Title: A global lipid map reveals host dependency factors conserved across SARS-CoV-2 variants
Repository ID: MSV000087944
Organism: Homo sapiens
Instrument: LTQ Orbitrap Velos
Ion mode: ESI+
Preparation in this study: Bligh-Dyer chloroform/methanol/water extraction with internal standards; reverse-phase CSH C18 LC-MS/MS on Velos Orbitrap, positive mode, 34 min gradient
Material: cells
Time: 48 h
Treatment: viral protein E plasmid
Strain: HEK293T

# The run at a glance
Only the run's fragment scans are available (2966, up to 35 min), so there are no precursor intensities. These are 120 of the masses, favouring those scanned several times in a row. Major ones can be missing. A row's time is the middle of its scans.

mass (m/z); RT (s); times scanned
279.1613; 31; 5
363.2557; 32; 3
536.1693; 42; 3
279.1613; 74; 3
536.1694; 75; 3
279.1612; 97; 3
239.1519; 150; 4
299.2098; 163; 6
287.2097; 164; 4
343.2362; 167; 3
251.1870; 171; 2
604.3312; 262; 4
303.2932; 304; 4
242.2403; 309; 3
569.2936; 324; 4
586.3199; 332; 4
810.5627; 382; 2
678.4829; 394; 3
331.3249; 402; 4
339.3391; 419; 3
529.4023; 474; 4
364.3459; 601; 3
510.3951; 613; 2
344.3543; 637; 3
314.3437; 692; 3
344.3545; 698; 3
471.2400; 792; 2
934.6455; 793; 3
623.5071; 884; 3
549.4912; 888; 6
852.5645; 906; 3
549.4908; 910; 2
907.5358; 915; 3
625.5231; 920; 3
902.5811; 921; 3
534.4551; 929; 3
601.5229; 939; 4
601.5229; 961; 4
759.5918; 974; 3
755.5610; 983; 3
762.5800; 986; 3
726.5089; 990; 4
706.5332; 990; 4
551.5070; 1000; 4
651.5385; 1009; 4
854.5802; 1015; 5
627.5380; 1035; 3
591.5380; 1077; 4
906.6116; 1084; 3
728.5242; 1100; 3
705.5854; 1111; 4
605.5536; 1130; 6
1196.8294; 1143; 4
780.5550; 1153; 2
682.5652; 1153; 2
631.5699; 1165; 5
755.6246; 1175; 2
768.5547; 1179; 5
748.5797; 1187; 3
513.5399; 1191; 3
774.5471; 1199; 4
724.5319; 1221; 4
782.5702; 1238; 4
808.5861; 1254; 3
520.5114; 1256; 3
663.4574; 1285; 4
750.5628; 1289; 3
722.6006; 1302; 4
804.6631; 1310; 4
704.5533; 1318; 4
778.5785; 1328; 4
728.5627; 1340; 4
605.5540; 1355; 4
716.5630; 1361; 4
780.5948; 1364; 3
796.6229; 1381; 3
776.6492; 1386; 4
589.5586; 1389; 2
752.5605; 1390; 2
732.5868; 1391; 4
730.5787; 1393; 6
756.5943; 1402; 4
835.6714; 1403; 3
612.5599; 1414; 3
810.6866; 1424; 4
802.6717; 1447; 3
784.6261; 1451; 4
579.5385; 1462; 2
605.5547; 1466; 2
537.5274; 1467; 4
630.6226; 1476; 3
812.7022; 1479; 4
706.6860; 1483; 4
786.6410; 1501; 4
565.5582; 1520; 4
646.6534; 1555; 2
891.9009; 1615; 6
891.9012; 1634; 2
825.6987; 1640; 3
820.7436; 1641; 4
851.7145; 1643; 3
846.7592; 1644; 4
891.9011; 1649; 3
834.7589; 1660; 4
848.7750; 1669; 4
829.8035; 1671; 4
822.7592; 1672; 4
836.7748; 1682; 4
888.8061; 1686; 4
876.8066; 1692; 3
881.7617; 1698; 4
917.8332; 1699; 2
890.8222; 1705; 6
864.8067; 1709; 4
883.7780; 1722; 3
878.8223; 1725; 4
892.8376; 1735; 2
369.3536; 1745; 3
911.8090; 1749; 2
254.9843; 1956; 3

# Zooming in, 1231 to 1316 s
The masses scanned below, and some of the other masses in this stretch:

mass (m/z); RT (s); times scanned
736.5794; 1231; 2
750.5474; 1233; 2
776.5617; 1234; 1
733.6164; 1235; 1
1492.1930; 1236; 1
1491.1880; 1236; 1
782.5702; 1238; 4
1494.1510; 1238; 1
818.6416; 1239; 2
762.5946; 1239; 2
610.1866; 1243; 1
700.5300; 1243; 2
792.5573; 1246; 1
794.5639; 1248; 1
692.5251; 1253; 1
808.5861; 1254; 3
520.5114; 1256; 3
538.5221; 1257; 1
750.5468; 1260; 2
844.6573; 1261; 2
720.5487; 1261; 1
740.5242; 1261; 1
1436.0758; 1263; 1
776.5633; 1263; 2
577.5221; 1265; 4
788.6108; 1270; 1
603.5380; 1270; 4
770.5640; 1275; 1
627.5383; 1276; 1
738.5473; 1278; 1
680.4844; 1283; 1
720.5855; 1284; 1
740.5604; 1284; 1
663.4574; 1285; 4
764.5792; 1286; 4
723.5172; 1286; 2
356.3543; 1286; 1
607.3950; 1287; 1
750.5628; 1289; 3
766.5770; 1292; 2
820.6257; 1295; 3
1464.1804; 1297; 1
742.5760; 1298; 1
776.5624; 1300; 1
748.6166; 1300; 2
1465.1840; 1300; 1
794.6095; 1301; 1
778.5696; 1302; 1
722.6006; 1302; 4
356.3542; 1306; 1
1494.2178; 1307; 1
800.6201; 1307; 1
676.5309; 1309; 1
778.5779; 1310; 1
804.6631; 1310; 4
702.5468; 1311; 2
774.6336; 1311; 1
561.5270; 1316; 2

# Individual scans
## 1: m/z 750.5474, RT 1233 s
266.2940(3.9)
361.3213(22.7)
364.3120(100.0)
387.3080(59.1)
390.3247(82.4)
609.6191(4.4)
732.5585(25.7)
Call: Probably PE 38:4, C43H78NO8P, as [M+H-H2O]+.
Assigned peaks: 387.3080 = C29H39+

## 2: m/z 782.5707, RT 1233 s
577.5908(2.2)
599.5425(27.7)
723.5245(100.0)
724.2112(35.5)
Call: Ion formula probably C42H82NNaO8P+. This scan alone may not settle the call.

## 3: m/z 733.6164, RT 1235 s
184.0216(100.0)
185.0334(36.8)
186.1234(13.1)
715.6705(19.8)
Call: Ion formula probably C41H84N2O6P+. What was isolated is the M+2 isotope of that ion.

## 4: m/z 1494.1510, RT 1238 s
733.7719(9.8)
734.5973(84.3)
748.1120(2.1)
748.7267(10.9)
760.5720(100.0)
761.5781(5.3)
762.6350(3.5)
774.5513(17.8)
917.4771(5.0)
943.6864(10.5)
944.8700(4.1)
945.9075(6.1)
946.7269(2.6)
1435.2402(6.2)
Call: Ion formula probably C80H164N2NaO16P2+. This ion alone may not settle the call. Some main peaks are unassigned, so the spectrum may be mixed.

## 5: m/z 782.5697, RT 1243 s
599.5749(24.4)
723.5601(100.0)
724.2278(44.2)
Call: Probably PC O-34:2;O, C42H82NO8P, as [M+Na]+. This scan alone may not settle the call.

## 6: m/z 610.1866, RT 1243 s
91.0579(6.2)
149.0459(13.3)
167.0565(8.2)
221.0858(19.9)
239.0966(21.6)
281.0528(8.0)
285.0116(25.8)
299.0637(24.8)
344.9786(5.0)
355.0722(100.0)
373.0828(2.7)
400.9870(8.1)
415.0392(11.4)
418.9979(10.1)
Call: Reads as siloxane background ion.

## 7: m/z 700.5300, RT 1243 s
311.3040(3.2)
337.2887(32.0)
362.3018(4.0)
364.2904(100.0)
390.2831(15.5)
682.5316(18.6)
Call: The ion is C39H75NO7P+. Likely class: Glycerophospholipids. This scan alone may not settle the call.
Assigned peaks: 337.2887 = C18H42O3P+

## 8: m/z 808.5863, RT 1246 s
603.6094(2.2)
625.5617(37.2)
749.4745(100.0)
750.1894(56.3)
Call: The ion is C44H84NNaO8P+. This scan alone may not settle the call. Some main peaks are unassigned, so the spectrum may be mixed.

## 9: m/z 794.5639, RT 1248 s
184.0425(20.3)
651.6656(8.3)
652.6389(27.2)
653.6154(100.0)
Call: Ion formula probably C45H79NO8P+. What was isolated is the M+2 isotope of that ion.

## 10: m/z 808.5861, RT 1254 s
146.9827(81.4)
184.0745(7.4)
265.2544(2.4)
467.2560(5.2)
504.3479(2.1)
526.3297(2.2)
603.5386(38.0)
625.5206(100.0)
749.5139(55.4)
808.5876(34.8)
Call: Ion formula probably C44H84NNaO8P+. Likely class: Glycerophospholipids.
Assigned peaks: 146.9827 = C2H5NaO4P+ | 467.2560 = C23H41NaO6P+ | 603.5386 = C39H71O4+ | 749.5139 = C41H75NaO8P+ (C3H9N lost) | 808.5876 = precursor

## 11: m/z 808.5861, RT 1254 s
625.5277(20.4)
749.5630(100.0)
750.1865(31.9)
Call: Ion formula probably C44H84NNaO8P+. This scan alone may not settle the call.

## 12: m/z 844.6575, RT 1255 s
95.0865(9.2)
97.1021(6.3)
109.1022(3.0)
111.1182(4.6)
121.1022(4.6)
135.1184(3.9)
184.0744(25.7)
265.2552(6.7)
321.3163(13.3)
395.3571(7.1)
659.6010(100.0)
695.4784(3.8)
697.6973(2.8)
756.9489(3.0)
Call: Fragments with one fitting formula: 97.1021 C7H13+, 95.0865 C7H11+.

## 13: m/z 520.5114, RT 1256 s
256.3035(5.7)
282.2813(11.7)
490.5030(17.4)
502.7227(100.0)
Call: Ion formula probably C34H66NO2+. Some main peaks are unassigned, so the spectrum may be mixed.

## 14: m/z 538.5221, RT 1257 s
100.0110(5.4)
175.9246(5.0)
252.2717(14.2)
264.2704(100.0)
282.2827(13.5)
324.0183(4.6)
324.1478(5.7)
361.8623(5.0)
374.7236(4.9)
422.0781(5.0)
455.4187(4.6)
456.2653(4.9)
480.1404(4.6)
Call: [M+H]+ of Cer 34:1;O2, C34H67NO3. This scan alone may not settle the call.
Assigned peaks: 264.2704 = C18H34N+

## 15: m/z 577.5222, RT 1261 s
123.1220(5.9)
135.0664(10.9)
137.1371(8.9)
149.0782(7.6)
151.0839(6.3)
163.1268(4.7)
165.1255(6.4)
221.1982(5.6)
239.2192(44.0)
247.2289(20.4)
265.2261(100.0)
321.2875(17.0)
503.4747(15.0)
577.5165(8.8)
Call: The ion is C37H69O4+. This scan alone may not settle the call. Some main peaks are unassigned, so the spectrum may be mixed.

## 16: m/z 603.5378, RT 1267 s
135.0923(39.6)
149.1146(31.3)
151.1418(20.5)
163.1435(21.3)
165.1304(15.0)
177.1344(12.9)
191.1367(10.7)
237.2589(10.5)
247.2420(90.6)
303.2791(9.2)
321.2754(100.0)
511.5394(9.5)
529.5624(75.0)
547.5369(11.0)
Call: Ion formula probably C39H71O4+. Some main peaks are unassigned, so the spectrum may be mixed.

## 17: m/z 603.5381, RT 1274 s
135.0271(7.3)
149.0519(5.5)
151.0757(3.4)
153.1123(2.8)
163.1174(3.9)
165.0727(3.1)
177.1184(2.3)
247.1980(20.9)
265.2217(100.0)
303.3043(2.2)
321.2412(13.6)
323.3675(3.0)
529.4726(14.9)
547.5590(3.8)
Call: Ion formula probably C39H71O4+. Some main peaks are unassigned, so the spectrum may be mixed.

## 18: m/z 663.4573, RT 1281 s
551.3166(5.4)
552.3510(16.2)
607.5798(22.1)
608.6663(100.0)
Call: The ion is C42H64O4P+. This scan alone may not settle the call. Some main peaks are unassigned, so the spectrum may be mixed.

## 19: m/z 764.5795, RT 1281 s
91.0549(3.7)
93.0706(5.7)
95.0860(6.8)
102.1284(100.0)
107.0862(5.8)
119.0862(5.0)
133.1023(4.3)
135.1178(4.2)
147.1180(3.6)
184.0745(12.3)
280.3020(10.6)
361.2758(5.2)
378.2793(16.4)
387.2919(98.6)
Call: Fragments with one fitting formula: 107.0862 C8H11+, 102.1284 C6H16N+, 95.0860 C7H11+, 93.0706 C7H9+.

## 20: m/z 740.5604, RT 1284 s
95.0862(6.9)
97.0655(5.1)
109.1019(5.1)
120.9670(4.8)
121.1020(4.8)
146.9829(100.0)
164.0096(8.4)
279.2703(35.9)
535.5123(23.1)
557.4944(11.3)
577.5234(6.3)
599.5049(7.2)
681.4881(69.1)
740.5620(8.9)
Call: C40H80NNaO7P+; most likely C40H80NO7P as [M+Na]+. No structure assigned. Likely class: Glycerophospholipids.
Assigned peaks: 95.0862 = C7H11+ | 97.0655 = C6H9O+ | 109.1019 = C8H13+ | 121.1020 = C9H13+ | 146.9829 = C2H5NaO4P+ | 164.0096 = C2H8NNaO4P+ | 279.2703 = C19H35O+ | 535.5123 = C35H67O3+ | 577.5234 = C37H69O4+ | 681.4881 = C37H71NaO7P+ (C3H9N lost) | 740.5620 = precursor

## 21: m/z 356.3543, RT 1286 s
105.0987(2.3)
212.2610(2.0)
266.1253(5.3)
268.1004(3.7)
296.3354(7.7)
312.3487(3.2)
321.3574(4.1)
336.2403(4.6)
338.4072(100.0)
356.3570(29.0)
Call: Ion formula probably C22H46NO2+. Some main peaks are unassigned, so the spectrum may be mixed.

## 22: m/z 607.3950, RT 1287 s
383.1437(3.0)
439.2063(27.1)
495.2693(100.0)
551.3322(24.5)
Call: C38H56O4P+; most likely C38H55O4P as [M+H]+. No structure assigned. Likely class: Organic phosphoric acids and derivatives.
Candidates for C38H55O4P [M+H]+, with the chance of each: CC(C)(C)c1ccc(OP(=O)(Oc2ccc(C(C)(C)C)cc2C(C)(C)C)Oc2ccc(C(C)(C)C)cc2C(C)(C)C)cc1 (in silico): 16% | (2-tert-butylphenyl) bis(2,4-ditert-butylphenyl) phosphate, CC(C)(C)c1ccc(OP(=O)(Oc2ccccc2C(C)(C)C)Oc2ccc(C(C)(C)C)cc2C(C)(C)C)c(C(C)(C)C)c1: 4% | none of these: 80%
Assigned peaks: 439.2063 = C26H32O4P+ | 495.2693 = C30H40O4P+ | 551.3322 = C34H48O4P+ (C4H8 lost)

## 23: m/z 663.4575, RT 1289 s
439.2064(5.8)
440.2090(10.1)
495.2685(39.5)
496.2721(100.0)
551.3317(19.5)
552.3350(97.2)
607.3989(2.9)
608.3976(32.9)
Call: Likely Tris(2,4-di-tert-butylphenyl)phosphate, CC(C)(C)c1ccc(OP(=O)(Oc2ccc(C(C)(C)C)cc2C(C)(C)C)Oc2ccc(C(C)(C)C)cc2C(C)(C)C)c(C(C)(C)C)c1 (C42H63O4P, [M+H]+).

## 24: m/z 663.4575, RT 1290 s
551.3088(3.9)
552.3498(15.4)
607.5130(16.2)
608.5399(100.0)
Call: The ion is C42H64O4P+. This scan alone may not settle the call. Some main peaks are unassigned, so the spectrum may be mixed.

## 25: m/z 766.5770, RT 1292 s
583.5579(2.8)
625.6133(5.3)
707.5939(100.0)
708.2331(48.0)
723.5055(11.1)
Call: Ion formula probably C44H81NO7P+. This scan alone may not settle the call. Some main peaks are unassigned, so the spectrum may be mixed.

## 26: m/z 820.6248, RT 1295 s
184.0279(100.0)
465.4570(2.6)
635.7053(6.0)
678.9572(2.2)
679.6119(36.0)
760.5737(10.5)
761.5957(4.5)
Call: Ion formula probably C48H87NO7P+. This scan alone may not settle the call.

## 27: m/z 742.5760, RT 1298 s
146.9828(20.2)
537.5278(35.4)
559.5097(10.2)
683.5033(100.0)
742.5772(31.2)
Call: C40H82NNaO7P+; most likely C40H82NO7P as [M+Na]+. No structure assigned. Likely class: Glycerophospholipids.
Assigned peaks: 146.9828 = C2H5NaO4P+ | 537.5278 = C35H69O3+ | 559.5097 = C35H68NaO3+ | 683.5033 = C37H73NaO7P+ (C3H9N lost) | 742.5772 = precursor

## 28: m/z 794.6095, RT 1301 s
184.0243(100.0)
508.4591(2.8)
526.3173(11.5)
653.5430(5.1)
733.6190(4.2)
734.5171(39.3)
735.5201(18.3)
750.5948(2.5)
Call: Ion formula probably C46H85NO7P+.

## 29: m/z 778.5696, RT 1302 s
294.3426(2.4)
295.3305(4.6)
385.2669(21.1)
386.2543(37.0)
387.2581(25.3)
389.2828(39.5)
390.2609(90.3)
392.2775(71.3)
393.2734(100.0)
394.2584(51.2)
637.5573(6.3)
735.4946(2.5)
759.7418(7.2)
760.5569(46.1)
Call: Ion formula probably C45H79NO7P+. What was isolated is the M+2 isotope of that ion.

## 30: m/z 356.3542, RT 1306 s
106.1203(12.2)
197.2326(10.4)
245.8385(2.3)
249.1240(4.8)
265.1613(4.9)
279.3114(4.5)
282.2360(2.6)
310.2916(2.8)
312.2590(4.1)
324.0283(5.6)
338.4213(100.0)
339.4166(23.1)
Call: The ion is C22H46NO2+. This scan alone may not settle the call. Some main peaks are unassigned, so the spectrum may be mixed.

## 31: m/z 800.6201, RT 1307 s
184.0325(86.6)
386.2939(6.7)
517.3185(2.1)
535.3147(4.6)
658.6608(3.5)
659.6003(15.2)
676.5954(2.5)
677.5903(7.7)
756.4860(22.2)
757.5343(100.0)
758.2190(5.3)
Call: Ion formula probably C45H87NO8P+. This scan alone may not settle the call. Some main peaks are unassigned, so the spectrum may be mixed.

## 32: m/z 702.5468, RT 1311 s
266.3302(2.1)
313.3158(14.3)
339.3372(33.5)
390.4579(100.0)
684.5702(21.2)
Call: Ion formula probably C39H77NO7P+. This scan alone may not settle the call.

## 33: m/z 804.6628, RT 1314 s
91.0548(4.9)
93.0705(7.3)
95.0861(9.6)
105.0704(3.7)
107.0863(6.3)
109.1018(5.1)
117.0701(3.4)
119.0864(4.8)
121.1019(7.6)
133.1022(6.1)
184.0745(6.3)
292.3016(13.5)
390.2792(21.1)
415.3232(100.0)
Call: Fragments with one fitting formula: 133.1022 C10H13+, 121.1019 C9H13+, 109.1018 C8H13+, 107.0863 C8H11+, 95.0861 C7H11+, 93.0705 C7H9+.

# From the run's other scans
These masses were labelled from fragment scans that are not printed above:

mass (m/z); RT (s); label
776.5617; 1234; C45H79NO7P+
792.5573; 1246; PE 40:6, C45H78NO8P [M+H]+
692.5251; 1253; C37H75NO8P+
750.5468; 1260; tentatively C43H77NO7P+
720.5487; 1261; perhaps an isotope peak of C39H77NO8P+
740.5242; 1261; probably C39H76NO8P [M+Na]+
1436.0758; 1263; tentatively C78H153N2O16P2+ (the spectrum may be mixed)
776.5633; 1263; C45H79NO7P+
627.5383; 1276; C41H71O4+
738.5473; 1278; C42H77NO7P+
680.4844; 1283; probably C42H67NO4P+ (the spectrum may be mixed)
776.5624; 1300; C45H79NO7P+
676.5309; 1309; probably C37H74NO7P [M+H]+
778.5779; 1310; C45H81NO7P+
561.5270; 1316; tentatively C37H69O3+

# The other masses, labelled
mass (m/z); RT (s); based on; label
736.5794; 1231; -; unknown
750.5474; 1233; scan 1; likely PE 38:4, C43H78NO8P [M+H-H2O]+
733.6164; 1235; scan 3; perhaps an isotope peak of C41H84N2O6P+
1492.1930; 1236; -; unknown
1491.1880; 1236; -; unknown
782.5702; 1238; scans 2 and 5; likely PC O-34:2;O, C42H82NO8P [M+Na]+
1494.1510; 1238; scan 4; tentatively C80H164N2NaO16P2+ (the spectrum may be mixed)
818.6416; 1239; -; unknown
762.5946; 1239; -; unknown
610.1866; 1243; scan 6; probably a siloxane background ion
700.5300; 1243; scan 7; probably C39H75NO7P+
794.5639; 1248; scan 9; perhaps an isotope peak of C45H79NO8P+
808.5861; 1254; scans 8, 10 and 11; probably C44H84NNaO8P+ (the spectrum may be mixed)
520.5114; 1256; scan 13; tentatively C34H66NO2+ (the spectrum may be mixed)
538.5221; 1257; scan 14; likely Cer 34:1;O2, C34H67NO3 [M+H]+
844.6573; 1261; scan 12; unknown
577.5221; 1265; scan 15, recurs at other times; probably C37H69O4+ (the spectrum may be mixed) (perhaps background, or a peak's tail)
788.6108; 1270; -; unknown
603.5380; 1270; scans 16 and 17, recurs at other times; tentatively C39H71O4+ (the spectrum may be mixed) (perhaps background, or a peak's tail)
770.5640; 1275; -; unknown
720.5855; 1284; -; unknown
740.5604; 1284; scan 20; probably C40H80NO7P [M+Na]+
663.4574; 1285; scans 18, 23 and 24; likely Tris(2,4-di-tert-butylphenyl)phosphate, C42H63O4P [M+H]+, usually a lab contaminant
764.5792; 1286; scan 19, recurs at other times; unknown (perhaps background, or a peak's tail)
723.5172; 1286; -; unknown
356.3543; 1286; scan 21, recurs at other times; tentatively C22H46NO2+ (the spectrum may be mixed) (perhaps background, or a peak's tail)
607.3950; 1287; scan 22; probably C38H55O4P [M+H]+
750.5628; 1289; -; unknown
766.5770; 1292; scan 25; tentatively C44H81NO7P+ (the spectrum may be mixed)
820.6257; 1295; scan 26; tentatively C48H87NO7P+
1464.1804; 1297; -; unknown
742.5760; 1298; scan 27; probably C40H82NO7P [M+Na]+
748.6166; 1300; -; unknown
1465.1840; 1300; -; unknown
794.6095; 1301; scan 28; tentatively C46H85NO7P+
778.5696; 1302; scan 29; perhaps an isotope peak of C45H79NO7P+
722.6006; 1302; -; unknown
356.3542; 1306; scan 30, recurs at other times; probably C22H46NO2+ (the spectrum may be mixed) (perhaps background, or a peak's tail)
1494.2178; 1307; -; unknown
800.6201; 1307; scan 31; tentatively C45H87NO8P+ (the spectrum may be mixed)
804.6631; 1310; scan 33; unknown
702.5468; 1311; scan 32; tentatively C39H77NO7P+
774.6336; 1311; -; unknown